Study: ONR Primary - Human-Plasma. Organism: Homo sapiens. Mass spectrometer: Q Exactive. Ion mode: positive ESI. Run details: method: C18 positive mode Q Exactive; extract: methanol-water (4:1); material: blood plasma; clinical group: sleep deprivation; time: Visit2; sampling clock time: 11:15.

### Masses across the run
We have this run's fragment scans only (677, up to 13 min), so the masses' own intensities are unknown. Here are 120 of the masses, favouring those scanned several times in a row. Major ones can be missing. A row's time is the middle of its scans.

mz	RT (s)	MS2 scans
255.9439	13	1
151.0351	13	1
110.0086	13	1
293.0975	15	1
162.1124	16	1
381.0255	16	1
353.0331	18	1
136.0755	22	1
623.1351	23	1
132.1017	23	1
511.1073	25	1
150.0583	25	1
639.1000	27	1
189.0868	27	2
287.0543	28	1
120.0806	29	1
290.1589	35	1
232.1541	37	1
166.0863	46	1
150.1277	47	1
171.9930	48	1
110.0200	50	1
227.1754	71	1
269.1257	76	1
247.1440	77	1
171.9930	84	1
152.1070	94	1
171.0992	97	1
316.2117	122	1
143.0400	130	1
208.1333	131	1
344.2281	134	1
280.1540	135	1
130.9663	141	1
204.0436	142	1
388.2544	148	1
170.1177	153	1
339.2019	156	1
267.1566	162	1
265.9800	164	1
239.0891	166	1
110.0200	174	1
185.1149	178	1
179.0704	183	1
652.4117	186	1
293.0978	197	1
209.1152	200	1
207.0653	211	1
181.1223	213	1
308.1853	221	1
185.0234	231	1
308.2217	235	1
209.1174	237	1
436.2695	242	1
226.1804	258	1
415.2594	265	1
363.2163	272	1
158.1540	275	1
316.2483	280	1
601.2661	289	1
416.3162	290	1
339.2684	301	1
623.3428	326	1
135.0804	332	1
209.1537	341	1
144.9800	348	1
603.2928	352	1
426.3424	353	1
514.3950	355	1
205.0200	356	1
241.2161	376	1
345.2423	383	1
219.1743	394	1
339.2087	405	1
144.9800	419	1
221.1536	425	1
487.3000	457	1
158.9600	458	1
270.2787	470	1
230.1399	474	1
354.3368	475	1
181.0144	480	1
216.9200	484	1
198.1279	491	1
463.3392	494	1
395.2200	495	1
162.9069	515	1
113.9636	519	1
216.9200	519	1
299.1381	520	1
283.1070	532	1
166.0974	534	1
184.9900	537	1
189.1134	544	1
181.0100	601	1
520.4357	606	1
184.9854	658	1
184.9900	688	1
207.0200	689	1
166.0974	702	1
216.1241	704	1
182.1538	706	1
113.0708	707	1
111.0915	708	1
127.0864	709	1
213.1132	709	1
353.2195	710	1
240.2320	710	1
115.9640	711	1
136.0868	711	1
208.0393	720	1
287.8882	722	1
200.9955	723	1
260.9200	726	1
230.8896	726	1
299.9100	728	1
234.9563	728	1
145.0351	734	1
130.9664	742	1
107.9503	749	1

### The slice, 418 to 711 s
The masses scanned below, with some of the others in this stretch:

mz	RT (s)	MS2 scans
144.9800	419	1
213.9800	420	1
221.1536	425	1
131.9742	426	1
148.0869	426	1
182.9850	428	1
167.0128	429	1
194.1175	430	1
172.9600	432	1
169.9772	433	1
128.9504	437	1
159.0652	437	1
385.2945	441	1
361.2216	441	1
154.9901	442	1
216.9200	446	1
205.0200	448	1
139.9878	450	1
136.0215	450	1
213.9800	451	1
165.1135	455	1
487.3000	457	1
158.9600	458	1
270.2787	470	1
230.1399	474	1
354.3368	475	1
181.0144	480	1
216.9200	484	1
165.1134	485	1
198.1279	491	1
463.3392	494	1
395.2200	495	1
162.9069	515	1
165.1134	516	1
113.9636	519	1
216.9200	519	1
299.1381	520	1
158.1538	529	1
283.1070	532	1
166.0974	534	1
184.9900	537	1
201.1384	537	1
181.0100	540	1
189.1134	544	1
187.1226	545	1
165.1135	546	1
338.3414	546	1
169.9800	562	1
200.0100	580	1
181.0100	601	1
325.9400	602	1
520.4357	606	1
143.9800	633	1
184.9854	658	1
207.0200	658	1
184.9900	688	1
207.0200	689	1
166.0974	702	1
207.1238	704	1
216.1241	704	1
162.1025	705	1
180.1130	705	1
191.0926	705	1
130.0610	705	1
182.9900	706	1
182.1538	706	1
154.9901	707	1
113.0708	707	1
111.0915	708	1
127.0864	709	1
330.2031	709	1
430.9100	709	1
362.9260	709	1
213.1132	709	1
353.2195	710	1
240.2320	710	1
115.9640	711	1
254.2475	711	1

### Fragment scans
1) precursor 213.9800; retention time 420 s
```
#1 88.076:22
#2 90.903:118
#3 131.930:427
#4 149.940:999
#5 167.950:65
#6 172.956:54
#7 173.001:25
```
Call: Likely inorganic or metal-containing ion.

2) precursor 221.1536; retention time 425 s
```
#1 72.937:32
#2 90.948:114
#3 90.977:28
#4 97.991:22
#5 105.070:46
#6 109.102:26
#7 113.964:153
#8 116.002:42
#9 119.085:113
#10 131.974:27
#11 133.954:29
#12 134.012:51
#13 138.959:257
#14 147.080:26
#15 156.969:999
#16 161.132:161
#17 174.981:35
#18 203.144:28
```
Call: Composition C14H21O2+; not identified further. A better scan would help confirm this. Much of the strong signal is not assigned to this ion.

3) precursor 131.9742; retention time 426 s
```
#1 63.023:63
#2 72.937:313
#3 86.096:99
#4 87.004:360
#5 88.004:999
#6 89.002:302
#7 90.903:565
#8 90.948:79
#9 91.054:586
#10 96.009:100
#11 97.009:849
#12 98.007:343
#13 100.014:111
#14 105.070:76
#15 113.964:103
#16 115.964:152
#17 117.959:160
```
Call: Mass differences fit H2O to 113.964.

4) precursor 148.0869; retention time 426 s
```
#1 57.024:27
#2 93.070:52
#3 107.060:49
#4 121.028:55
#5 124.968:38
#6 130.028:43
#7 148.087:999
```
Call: Composition C8H10N3+; not identified further. A better scan would help confirm this.

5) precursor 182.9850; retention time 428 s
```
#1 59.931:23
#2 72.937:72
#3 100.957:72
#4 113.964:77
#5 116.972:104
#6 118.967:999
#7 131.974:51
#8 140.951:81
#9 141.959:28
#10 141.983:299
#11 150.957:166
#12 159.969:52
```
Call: Likely inorganic or metal-containing ion.

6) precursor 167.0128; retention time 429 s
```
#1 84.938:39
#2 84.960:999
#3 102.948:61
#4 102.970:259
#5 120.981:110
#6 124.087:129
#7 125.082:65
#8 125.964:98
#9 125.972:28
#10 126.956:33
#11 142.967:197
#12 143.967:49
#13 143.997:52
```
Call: Likely inorganic or metal-containing ion.

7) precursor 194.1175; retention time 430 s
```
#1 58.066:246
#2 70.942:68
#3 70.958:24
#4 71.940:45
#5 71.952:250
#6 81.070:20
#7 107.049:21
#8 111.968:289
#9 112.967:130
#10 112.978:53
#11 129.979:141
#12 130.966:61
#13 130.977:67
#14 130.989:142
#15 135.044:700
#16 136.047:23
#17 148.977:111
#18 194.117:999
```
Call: Tentatively (4-carboxyphenyl)methyl-trimethylazanium, C[N+](C)(C)Cc1ccc(C(=O)O)cc1 (C11H16NO2, [M]+).

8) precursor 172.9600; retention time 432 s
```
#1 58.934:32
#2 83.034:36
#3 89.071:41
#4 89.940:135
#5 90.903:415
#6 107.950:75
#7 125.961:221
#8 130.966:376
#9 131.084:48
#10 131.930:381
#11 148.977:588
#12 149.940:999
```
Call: Likely inorganic or metal-containing ion.

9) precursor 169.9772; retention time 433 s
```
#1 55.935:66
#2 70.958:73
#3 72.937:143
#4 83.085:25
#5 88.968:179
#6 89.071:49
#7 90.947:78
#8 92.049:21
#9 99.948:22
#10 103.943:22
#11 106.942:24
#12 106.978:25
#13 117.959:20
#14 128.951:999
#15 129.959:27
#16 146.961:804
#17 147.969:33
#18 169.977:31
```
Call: Likely inorganic or metal-containing ion.

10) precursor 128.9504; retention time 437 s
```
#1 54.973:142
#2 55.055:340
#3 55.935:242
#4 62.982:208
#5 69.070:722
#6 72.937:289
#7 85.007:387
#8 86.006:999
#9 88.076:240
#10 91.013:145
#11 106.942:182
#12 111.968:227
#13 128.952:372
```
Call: Likely inorganic or metal-containing ion. A better scan would help confirm this.

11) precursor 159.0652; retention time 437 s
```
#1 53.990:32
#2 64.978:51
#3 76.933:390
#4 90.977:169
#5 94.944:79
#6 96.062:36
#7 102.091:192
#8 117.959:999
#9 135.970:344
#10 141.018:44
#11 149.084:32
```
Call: Likely inorganic or metal-containing ion.

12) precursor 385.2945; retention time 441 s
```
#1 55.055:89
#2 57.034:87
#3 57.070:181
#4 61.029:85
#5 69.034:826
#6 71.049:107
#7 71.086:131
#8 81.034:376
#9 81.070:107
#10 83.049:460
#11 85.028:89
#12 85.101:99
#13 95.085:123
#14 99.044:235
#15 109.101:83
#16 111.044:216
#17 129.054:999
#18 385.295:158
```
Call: [M+H-H2O]+ of C22H42O6; a weak lead is Span 40, CCCCCCCCCCCCCCCC(=O)OCC(O)C1OCC(O)C1O or something close to it. Likely class: Fatty Acyls.
Peak formulas, by exact mass:
- 55.055 C4H7+
- 57.034 C3H5O+
- 57.070 C4H9+
- 61.029 C2H5O2+
- 69.034 C4H5O+
- 71.049 C4H7O+
- 71.086 C5H11+
- 81.034 C5H5O+
- 81.070 C6H9+
- 83.049 C5H7O+
- 85.028 C4H5O2+
- 85.101 C6H13+
- 95.085 C7H11+
- 99.044 C5H7O2+
- 109.101 C8H13+
- 111.044 C6H7O2+
- 129.054 C6H9O3+
- 385.295 C22H41O5+ precursor

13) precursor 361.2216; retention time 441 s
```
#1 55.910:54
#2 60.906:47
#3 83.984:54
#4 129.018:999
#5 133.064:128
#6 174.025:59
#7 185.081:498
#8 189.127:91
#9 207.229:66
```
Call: Likely Tributyl citrate, CCCCOC(=O)CC(O)(CC(=O)OCCCC)C(=O)OCCCC (C18H32O7, [M+H]+). Likely class: Carboxylic acids and derivatives.
Peak formulas, by exact mass:
- 129.018 C5H5O4+
- 133.064 C9H9O+
- 185.081 C9H13O4+
- 189.127 C13H17O+
Candidates for C18H32O7 [M+H]+, with the chance of each:
- Tributyl citrate, CCCCOC(=O)CC(O)(CC(=O)OCCCC)C(=O)OCCCC, p=0.86
- tris(2-methylpropyl) 2-hydroxypropane-1,2,3-tricarboxylate, CC(C)COC(=O)CC(O)(CC(=O)OCC(C)C)C(=O)OCC(C)C, p=0.05
- other, p=0.09

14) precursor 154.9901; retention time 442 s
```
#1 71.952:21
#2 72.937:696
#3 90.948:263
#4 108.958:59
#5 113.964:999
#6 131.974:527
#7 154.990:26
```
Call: Likely inorganic or metal-containing ion.

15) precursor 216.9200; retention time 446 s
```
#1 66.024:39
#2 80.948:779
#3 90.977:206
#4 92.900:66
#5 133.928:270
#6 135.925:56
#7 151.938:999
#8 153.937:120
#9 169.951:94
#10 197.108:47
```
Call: Likely inorganic or metal-containing ion.

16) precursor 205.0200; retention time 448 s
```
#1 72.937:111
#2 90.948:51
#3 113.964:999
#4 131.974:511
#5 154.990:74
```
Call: Likely inorganic or metal-containing ion.

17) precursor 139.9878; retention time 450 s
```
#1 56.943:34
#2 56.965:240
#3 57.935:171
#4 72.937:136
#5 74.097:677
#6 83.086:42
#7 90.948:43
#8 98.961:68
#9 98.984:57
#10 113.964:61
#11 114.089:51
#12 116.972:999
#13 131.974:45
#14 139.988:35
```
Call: Likely inorganic or metal-containing ion.

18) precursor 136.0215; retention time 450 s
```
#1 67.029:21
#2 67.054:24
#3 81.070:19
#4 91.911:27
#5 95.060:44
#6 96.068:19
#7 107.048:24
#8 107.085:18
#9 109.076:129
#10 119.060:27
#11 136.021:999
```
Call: Likely inorganic or metal-containing ion. A better scan would help confirm this.

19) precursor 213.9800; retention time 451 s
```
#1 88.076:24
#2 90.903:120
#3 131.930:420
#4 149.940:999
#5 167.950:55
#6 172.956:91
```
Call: Likely inorganic or metal-containing ion.

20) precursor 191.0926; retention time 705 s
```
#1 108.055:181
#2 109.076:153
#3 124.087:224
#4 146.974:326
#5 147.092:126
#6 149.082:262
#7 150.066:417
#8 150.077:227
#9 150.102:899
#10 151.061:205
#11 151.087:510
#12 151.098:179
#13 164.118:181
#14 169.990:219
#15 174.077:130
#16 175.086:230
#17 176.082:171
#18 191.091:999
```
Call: Composition C9H11N4O+; not identified further. A better scan would help confirm this.

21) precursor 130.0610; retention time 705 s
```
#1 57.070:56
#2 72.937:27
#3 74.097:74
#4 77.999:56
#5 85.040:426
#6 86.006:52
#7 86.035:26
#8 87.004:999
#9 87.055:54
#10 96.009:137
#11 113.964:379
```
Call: Best ion formula, uncertain: C4H8N3O2+. A better scan would help confirm this. Much of the strong signal is not assigned to this ion.

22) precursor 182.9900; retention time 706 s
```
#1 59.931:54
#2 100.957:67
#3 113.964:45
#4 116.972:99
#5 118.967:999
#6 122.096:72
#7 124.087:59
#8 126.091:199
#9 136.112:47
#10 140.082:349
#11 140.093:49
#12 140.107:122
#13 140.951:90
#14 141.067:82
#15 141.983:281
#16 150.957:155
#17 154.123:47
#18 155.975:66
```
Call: Likely inorganic or metal-containing ion.

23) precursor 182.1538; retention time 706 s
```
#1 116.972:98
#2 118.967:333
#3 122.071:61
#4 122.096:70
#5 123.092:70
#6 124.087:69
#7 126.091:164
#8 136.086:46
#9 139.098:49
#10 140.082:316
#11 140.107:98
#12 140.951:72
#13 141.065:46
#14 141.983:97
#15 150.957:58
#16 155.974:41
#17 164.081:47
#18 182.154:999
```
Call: Best ion formula, uncertain: C11H20NO+. This ion alone may not settle the call.

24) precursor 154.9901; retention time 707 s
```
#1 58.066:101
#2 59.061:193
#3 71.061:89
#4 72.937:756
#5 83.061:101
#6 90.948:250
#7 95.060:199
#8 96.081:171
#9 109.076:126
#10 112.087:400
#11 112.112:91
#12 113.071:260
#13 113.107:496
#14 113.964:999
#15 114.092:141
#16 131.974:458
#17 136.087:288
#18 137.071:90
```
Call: Likely iron adduct ion: FeC4H7N2O+.

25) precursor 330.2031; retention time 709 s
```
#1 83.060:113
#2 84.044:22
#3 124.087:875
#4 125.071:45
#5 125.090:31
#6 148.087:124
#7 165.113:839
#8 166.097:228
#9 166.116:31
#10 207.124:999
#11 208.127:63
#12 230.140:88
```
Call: Low-mass fragments fit 166.097 C8H12N3O+, 165.113 C8H13N4+, 124.087 C6H10N3+, 83.060 C4H7N2+.

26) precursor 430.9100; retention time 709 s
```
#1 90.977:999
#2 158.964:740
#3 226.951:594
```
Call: Likely salt cluster ion.

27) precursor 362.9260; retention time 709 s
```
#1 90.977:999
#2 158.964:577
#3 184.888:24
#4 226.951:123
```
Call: Likely salt cluster ion.

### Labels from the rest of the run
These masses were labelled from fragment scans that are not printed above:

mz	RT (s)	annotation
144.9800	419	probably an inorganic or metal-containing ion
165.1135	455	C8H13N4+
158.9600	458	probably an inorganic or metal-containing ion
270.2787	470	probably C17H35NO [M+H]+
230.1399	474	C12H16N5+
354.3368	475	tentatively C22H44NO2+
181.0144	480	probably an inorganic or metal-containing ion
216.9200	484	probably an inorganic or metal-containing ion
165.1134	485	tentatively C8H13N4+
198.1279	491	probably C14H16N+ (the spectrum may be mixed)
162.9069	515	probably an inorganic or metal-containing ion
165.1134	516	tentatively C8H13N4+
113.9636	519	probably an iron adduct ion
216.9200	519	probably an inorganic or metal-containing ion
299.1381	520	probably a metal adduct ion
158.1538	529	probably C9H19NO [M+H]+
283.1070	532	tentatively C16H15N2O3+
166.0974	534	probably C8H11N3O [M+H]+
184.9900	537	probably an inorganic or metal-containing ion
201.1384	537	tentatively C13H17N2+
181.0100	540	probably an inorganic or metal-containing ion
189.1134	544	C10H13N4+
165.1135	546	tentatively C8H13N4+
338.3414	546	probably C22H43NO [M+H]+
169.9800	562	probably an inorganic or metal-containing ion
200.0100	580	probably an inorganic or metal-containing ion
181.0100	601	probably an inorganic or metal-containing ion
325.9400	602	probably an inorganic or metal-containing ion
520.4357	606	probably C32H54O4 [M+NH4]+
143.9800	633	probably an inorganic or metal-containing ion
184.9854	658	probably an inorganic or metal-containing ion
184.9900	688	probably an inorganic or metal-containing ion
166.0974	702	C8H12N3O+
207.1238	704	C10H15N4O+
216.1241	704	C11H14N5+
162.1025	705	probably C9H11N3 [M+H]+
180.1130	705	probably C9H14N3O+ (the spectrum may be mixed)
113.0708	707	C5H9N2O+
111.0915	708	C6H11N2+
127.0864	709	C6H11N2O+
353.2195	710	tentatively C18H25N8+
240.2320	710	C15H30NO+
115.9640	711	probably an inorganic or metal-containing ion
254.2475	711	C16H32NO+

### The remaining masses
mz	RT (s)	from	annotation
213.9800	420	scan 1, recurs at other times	probably an inorganic or metal-containing ion (perhaps background, or a peak's tail)
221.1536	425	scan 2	probably C14H21O2+ (the spectrum may be mixed)
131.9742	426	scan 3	not assigned
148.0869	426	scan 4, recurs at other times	probably C8H10N3+ (perhaps background, or a peak's tail)
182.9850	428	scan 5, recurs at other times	probably an inorganic or metal-containing ion (perhaps background, or a peak's tail)
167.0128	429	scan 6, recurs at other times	probably an inorganic or metal-containing ion (perhaps background, or a peak's tail)
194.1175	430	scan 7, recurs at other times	tentatively (4-carboxyphenyl)methyl-trimethylazanium, C11H16NO2 [M]+, usually a lab contaminant (perhaps background, or a peak's tail)
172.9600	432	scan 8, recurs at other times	probably an inorganic or metal-containing ion (perhaps background, or a peak's tail)
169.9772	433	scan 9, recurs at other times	probably an inorganic or metal-containing ion (perhaps background, or a peak's tail)
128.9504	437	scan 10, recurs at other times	probably an inorganic or metal-containing ion (perhaps background, or a peak's tail)
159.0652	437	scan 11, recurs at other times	probably an inorganic or metal-containing ion (perhaps background, or a peak's tail)
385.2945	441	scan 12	tentatively Span 40 or an isomer, C22H42O6 [M+H-H2O]+, usually a lab contaminant
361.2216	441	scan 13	likely Tributyl citrate, C18H32O7 [M+H]+, usually a lab contaminant
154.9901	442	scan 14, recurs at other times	probably an inorganic or metal-containing ion (perhaps background, or a peak's tail)
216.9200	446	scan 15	probably an inorganic or metal-containing ion
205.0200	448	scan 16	probably an inorganic or metal-containing ion
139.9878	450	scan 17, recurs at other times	probably an inorganic or metal-containing ion (perhaps background, or a peak's tail)
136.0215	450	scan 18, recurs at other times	probably an inorganic or metal-containing ion (perhaps background, or a peak's tail)
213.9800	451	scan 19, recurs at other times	probably an inorganic or metal-containing ion (perhaps background, or a peak's tail)
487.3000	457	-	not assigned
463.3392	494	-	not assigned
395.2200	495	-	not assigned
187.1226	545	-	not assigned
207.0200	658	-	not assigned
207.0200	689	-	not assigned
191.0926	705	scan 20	probably C9H11N4O+
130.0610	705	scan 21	tentatively C4H8N3O2+ (the spectrum may be mixed)
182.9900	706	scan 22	probably an inorganic or metal-containing ion
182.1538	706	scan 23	tentatively C11H20NO+
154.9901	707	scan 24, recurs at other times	probably an iron adduct ion (perhaps background, or a peak's tail)
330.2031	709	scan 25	not assigned
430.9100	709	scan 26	probably a salt cluster ion
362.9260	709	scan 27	probably a salt cluster ion
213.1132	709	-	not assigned